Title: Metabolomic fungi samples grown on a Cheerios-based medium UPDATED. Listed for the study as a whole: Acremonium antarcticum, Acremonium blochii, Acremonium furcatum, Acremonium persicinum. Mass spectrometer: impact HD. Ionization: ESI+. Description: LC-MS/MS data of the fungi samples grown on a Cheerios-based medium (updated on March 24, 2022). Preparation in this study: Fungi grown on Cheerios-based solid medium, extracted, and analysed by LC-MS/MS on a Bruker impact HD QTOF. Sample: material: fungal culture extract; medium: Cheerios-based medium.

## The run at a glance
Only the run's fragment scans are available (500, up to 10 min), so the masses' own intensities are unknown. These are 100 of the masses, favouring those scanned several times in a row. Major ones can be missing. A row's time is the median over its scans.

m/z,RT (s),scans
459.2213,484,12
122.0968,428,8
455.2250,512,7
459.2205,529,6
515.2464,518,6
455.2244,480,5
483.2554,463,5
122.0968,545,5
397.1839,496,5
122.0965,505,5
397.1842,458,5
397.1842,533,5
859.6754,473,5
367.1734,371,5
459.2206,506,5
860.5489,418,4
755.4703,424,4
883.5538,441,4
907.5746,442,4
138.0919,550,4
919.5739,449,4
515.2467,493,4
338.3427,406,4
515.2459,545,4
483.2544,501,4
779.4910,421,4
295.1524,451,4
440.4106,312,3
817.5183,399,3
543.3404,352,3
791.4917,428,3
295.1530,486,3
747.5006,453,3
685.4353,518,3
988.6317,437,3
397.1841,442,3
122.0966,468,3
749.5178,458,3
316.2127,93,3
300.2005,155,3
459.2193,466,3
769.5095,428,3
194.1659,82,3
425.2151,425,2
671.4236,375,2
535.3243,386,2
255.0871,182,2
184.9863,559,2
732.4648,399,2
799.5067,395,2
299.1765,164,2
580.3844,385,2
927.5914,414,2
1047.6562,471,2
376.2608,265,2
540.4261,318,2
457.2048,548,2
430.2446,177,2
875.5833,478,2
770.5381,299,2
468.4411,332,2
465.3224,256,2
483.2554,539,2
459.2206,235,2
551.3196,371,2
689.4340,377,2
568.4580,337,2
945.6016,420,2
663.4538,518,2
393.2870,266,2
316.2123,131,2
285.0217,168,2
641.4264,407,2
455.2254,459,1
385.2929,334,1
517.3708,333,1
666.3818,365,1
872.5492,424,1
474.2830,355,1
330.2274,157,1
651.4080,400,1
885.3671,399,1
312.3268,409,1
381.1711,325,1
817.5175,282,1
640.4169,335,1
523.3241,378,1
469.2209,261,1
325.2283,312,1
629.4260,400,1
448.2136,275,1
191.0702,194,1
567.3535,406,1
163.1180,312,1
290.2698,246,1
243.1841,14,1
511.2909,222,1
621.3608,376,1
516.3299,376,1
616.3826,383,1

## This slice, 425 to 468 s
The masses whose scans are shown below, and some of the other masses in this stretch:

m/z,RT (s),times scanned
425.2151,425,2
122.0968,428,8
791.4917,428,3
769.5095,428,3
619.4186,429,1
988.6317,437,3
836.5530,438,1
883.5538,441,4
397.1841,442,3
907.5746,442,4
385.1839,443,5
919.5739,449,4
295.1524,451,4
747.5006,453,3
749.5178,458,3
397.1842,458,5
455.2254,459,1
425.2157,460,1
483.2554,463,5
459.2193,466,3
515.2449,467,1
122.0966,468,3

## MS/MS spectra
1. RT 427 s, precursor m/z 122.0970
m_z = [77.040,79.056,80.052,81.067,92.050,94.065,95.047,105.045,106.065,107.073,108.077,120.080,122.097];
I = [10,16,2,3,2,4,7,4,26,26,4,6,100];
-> Likely formula C8H11N ([M+H]+, ion C8H12N+). This scan alone may not settle the call.
Annotated peaks:
- 122.097: C8H12N+ (precursor)
- 107.073: C7H9N+•
- 106.065: C7H8N+
- 94.065: C6H8N+
- 92.050: C6H6N+
Candidates for C8H11N [M+H]+, with the chance of each:
- 2,4,6-Trimethylpyridine, Cc1cc(C)nc(C)c1 (17%)
- 3,5-Xylidine, Cc1cc(C)cc(N)c1 (3%)
- 2,3-Xylidine, Cc1cccc(N)c1C (3%)
- 2,4-Dimethylaniline, Cc1ccc(N)c(C)c1 (3%)
- not listed (74%)

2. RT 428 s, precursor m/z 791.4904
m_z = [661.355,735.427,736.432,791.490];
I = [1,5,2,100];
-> Ion formula probably C42H72NaO12+. This scan alone may not settle the call.
Annotated peaks:
- 791.490: C42H72NaO12+ (precursor)
- 735.427: C38H64NaO12+
- 661.355: C34H54NaO11+

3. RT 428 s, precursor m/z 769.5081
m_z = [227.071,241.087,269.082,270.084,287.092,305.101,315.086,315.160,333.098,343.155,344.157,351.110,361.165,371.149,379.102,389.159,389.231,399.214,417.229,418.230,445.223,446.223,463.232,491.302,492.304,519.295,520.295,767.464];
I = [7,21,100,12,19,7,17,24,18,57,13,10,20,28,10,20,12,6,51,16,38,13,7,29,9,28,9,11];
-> Ion formula probably C42H73O12+. Another ion of the same compound would help confirm this.
Annotated peaks:
- 491.302: C28H43O7+
- 417.229: C24H33O6+
- 399.214: C31H27+
- 389.231: C23H33O5+
- 389.159: C21H25O7+
- 379.102: C18H19O9+
- 371.149: C21H23O6+
- 361.165: C20H25O6+
- 351.110: C17H19O8+
- 343.155: C20H23O5+
- 333.098: C17H17O7+
- 315.160: C19H23O4+
- 315.086: C17H15O6+
- 305.101: C16H17O6+
- 287.092: C16H15O5+
- 269.082: C16H13O4+
- 241.087: C15H13O3+
- 227.071: C14H11O3+

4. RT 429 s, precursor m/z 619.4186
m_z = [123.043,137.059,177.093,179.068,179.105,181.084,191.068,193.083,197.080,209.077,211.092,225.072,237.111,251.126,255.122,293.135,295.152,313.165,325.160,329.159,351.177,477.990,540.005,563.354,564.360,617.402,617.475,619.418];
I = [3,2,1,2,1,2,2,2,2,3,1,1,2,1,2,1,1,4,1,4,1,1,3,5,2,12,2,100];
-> Neutral losses: C4H8 to 563.354.

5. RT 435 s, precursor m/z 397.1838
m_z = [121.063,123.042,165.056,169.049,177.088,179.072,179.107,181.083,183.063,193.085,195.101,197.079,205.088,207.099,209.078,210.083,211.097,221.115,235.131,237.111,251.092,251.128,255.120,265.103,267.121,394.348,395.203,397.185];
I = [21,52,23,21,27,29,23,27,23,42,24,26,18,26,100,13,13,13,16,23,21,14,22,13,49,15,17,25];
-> Likely formula C18H30O8 ([M+Na]+, ion C18H30NaO8+). This scan alone may not settle the call.
Annotated peaks:
- 397.185: C18H30NaO8+ (precursor)
- 267.121: C12H20NaO5+
- 265.103: C12H18NaO5+
- 255.120: C11H20NaO5+
- 251.128: C14H19O4+
- 251.092: C11H16NaO5+
- 235.131: C12H20NaO3+
- 221.115: C11H18NaO3+
- 211.097: C11H15O4+
- 207.099: C10H16NaO3+
- 183.063: C7H12NaO4+
- 179.107: C11H15O2+
- 179.072: C10H11O3+
- 177.088: C9H14NaO2+
- 169.049: C8H9O4+
- 121.063: C6H10NaO+

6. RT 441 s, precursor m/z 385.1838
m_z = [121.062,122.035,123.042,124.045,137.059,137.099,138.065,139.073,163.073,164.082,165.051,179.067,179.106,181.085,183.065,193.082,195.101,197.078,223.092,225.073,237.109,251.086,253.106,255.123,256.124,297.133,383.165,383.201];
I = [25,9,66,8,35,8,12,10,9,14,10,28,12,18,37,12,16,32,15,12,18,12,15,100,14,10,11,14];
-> Ion formula probably C17H30NaO8+.
Annotated peaks:
- 253.106: C11H18NaO5+
- 225.073: C9H14NaO5+
- 183.065: C9H11O4+
- 163.073: C8H12NaO2+
- 139.073: C6H12NaO2+
- 121.062: C6H10NaO+

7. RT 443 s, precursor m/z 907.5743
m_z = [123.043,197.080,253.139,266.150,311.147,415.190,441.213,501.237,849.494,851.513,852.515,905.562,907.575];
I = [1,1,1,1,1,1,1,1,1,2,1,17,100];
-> Ion formula probably C48H84NaO14+. This scan alone may not settle the call.

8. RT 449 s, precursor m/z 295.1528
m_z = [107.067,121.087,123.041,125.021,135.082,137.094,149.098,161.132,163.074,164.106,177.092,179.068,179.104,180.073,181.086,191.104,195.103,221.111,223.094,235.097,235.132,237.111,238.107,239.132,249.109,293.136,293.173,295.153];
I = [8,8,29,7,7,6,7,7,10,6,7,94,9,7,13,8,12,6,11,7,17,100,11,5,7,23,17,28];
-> Ion formula probably C14H24NaO5+.
Annotated peaks:
- 295.153: C14H24NaO5+ (precursor)
- 249.109: C12H18NaO4+
- 235.132: C12H20NaO3+
- 223.094: C10H16NaO4+
- 191.104: C10H16NaO2+
- 179.104: C9H16NaO2+
- 179.068: C8H12NaO3+
- 177.092: C11H13O2+
- 163.074: C8H12NaO2+
- 137.094: C7H14NaO+
- 125.021: C4H6NaO3+
- 121.087: C5H13O3+
Candidates for C14H24O5 [M+Na]+, with the chance of each:
- 1,2-bis[(4S)-2,2-dimethyl-1,3-dioxolan-4-yl]but-3-en-2-ol, C=CC(O)(CC1COC(C)(C)O1)C1COC(C)(C)O1 (16%)
- not listed (84%)

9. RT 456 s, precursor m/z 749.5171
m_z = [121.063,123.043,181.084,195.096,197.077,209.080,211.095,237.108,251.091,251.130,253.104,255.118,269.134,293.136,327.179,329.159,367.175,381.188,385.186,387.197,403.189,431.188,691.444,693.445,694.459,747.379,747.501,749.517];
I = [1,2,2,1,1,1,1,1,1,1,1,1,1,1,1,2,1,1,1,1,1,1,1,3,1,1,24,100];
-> Tentative formulas, best first: C41H74NaO10+, score 0.14.

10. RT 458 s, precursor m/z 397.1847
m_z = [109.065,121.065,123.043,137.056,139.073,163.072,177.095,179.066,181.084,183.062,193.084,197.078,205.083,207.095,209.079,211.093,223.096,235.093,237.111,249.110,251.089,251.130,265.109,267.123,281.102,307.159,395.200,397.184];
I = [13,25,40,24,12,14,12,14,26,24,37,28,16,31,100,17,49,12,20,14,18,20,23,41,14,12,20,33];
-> Likely formula C18H30O8 ([M+Na]+, ion C18H30NaO8+). This scan alone may not settle the call.
Annotated peaks:
- 397.184: C18H30NaO8+ (precursor)
- 281.102: C12H18NaO6+
- 267.123: C14H19O5+
- 251.130: C14H19O4+
- 251.089: C11H16NaO5+
- 249.110: C12H18NaO4+
- 235.093: C11H16NaO4+
- 211.093: C9H16NaO4+
- 205.083: C10H14NaO3+
- 193.084: C9H14NaO3+
- 183.062: C7H12NaO4+
- 163.072: C8H12NaO2+
- 139.073: C6H12NaO2+
- 121.065: C8H9O+
- 109.065: C7H9O+

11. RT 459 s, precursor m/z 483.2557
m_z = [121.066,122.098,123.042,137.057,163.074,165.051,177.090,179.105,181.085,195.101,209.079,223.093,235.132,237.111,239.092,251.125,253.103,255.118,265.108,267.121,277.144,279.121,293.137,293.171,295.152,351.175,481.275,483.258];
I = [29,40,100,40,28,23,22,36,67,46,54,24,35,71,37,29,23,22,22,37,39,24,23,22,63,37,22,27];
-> Ion formula probably C23H40NaO9+. This scan alone may not settle the call.
Annotated peaks:
- 483.258: C23H40NaO9+ (precursor)
- 295.152: C14H24NaO5+
- 293.171: C15H26NaO4+
- 293.137: C14H22NaO5+
- 279.121: C13H20NaO5+
- 267.121: C12H20NaO5+
- 265.108: C14H17O5+
- 255.118: C20H15+
- 251.125: C12H20NaO4+
- 239.092: C12H15O5+
- 235.132: C12H20NaO3+
- 223.093: C10H16NaO4+
- 179.105: C9H16NaO2+
- 177.090: C9H14NaO2+
- 165.051: C7H10NaO3+
- 163.074: C8H12NaO2+
- 121.066: C8H9O+

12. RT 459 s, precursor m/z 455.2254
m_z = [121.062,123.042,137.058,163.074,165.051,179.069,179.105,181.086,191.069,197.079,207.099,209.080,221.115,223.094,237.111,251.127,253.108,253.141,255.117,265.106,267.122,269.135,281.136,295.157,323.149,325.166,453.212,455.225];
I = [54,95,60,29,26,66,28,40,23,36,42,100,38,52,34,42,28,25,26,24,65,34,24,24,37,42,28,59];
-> Likely formula C21H36O9 ([M+Na]+, ion C21H36NaO9+). This scan alone may not settle the call.
Annotated peaks:
- 455.225: C21H36NaO9+ (precursor)
- 325.166: C17H25O6+
- 323.149: C15H24NaO6+
- 281.136: C13H22NaO5+
- 269.135: C12H22NaO5+
- 265.106: C12H18NaO5+
- 253.141: C12H22NaO4+
- 253.108: C13H17O5+
- 223.094: C10H16NaO4+
- 221.115: C11H18NaO3+
- 207.099: C10H16NaO3+
- 191.069: C9H12NaO3+
- 179.105: C9H16NaO2+
- 179.069: C8H12NaO3+
- 165.051: C7H10NaO3+
- 163.074: C8H12NaO2+
- 121.062: C6H10NaO+

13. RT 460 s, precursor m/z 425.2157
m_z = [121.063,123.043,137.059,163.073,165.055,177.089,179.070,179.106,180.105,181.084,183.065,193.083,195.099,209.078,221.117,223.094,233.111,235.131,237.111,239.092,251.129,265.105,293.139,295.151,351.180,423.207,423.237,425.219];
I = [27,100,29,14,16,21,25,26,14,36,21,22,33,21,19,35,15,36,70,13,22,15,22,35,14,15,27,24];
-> Ion formula probably C20H34NaO8+. This scan alone may not settle the call.
Annotated peaks:
- 425.219: C20H34NaO8+ (precursor)
- 295.151: C14H24NaO5+
- 293.139: C14H22NaO5+
- 265.105: C12H18NaO5+
- 251.129: C14H19O4+
- 239.092: C12H15O5+
- 235.131: C12H20NaO3+
- 223.094: C10H16NaO4+
- 193.083: C9H14NaO3+
- 183.065: C9H11O4+
- 179.106: C11H15O2+
- 179.070: C10H11O3+
- 177.089: C9H14NaO2+
- 165.055: C9H9O3+
- 163.073: C8H12NaO2+
- 121.063: C6H10NaO+

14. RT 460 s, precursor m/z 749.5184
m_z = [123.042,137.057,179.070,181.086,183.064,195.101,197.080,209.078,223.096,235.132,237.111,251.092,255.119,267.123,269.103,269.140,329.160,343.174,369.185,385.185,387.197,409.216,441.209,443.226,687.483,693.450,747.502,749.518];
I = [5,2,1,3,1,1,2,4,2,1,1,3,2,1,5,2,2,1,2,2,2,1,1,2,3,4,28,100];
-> Tentative formulas, best first: C41H74NaO10+, score 0.17.

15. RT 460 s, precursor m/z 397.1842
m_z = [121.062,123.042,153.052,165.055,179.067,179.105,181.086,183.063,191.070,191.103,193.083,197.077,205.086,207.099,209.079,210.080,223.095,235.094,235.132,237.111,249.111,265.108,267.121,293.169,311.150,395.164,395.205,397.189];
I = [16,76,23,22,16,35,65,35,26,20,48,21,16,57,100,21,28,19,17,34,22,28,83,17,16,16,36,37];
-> Likely formula C18H30O8 ([M+Na]+, ion C18H30NaO8+). This scan alone may not settle the call.
Annotated peaks:
- 249.111: C12H18NaO4+
- 235.132: C12H20NaO3+
- 235.094: C11H16NaO4+
- 223.095: C10H16NaO4+
- 207.099: C10H16NaO3+
- 205.086: C12H13O3+
- 193.083: C9H14NaO3+
- 191.103: C10H16NaO2+
- 191.070: C11H11O3+
- 183.063: C7H12NaO4+
- 179.105: C9H16NaO2+
- 179.067: C8H12NaO3+
- 165.055: C9H9O3+
- 153.052: C6H10NaO3+
- 121.062: C6H10NaO+

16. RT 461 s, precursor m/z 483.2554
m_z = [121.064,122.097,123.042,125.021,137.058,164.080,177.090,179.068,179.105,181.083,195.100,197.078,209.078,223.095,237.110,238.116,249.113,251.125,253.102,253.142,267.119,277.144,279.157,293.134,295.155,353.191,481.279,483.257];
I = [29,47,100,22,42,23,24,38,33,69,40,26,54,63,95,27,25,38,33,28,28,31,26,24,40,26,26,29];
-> Ion formula probably C23H40NaO9+. This scan alone may not settle the call.
Annotated peaks:
- 483.257: C23H40NaO9+ (precursor)
- 295.155: C16H23O5+
- 279.157: C14H24NaO4+
- 267.119: C12H20NaO5+
- 251.125: C12H20NaO4+
- 249.113: C14H17O4+
- 223.095: C10H16NaO4+
- 179.105: C9H16NaO2+
- 179.068: C8H12NaO3+
- 125.021: C4H6NaO3+
- 121.064: C6H10NaO+

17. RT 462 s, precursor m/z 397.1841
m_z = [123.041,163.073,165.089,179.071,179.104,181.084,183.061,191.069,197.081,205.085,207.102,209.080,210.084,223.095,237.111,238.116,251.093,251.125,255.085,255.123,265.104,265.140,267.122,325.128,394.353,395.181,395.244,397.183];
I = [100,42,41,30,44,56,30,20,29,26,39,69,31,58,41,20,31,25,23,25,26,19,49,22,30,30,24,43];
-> Likely formula C18H30O8 ([M+Na]+, ion C18H30NaO8+). This scan alone may not settle the call.
Annotated peaks:
- 397.183: C18H30NaO8+ (precursor)
- 265.140: C13H22NaO4+
- 265.104: C12H18NaO5+
- 255.123: C13H19O5+
- 251.125: C12H20NaO4+
- 223.095: C10H16NaO4+
- 207.102: C12H15O3+
- 205.085: C10H14NaO3+
- 179.104: C9H16NaO2+
- 179.071: C10H11O3+
- 165.089: C8H14NaO2+
- 163.073: C8H12NaO2+

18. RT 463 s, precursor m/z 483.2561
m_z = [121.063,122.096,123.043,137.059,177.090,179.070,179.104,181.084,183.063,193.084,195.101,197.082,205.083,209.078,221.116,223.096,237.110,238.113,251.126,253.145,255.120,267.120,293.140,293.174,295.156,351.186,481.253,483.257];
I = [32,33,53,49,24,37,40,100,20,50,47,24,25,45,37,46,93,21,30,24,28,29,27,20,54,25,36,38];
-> Ion formula probably C23H40NaO9+. This scan alone may not settle the call.
Annotated peaks:
- 295.156: C16H23O5+
- 267.120: C12H20NaO5+
- 255.120: C11H20NaO5+
- 253.145: C14H21O4+
- 221.116: C11H18NaO3+
- 205.083: C10H14NaO3+
- 193.084: C9H14NaO3+
- 183.063: C7H12NaO4+
- 179.104: C9H16NaO2+
- 179.070: C10H11O3+
- 177.090: C9H14NaO2+
- 121.063: C6H10NaO+

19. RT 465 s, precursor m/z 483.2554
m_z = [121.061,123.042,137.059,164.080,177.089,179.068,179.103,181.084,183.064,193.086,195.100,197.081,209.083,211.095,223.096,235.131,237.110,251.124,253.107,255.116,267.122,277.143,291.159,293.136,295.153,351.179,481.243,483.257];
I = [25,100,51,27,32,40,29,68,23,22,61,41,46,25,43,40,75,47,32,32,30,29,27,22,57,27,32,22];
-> Ion formula probably C23H40NaO9+. This scan alone may not settle the call.
Annotated peaks:
- 483.257: C23H40NaO9+ (precursor)
- 351.179: C17H28NaO6+
- 293.136: C14H22NaO5+
- 291.159: C15H24NaO4+
- 277.143: C14H22NaO4+
- 253.107: C13H17O5+
- 251.124: C12H20NaO4+
- 235.131: C12H20NaO3+
- 211.095: C9H16NaO4+
- 193.086: C11H13O3+
- 183.064: C7H12NaO4+
- 179.068: C8H12NaO3+
- 177.089: C9H14NaO2+

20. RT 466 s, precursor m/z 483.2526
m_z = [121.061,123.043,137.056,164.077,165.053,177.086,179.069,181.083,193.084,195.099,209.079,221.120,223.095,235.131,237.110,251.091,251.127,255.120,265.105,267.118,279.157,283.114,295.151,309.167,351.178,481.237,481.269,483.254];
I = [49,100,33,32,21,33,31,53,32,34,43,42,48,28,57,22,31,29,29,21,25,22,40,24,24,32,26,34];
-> Ion formula probably C23H40NaO9+. This scan alone may not settle the call.
Annotated peaks:
- 483.254: C23H40NaO9+ (precursor)
- 351.178: C17H28NaO6+
- 309.167: C15H26NaO5+
- 295.151: C14H24NaO5+
- 283.114: C12H20NaO6+
- 279.157: C14H24NaO4+
- 265.105: C12H18NaO5+
- 255.120: C11H20NaO5+
- 235.131: C12H20NaO3+
- 223.095: C10H16NaO4+
- 193.084: C9H14NaO3+
- 165.053: C7H10NaO3+

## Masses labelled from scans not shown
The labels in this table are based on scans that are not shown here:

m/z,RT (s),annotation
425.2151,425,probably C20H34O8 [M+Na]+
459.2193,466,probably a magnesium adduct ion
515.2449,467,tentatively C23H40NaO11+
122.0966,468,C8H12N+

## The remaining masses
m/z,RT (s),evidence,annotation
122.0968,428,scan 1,probably C8H11N [M+H]+
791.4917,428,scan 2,tentatively C42H72NaO12+
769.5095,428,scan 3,tentatively C42H73O12+
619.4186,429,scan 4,no label
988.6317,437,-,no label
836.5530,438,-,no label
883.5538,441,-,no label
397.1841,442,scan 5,probably C18H30O8 [M+Na]+
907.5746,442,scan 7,tentatively C48H84NaO14+
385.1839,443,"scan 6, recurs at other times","tentatively C17H30NaO8+ (perhaps background, or a peak's tail)"
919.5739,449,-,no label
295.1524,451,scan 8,tentatively C14H24NaO5+
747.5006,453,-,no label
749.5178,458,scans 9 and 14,no label
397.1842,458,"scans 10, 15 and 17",probably C18H30O8 [M+Na]+
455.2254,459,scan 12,probably C21H36O9 [M+Na]+
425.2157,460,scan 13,tentatively C20H34NaO8+
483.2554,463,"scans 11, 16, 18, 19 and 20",tentatively C23H40NaO9+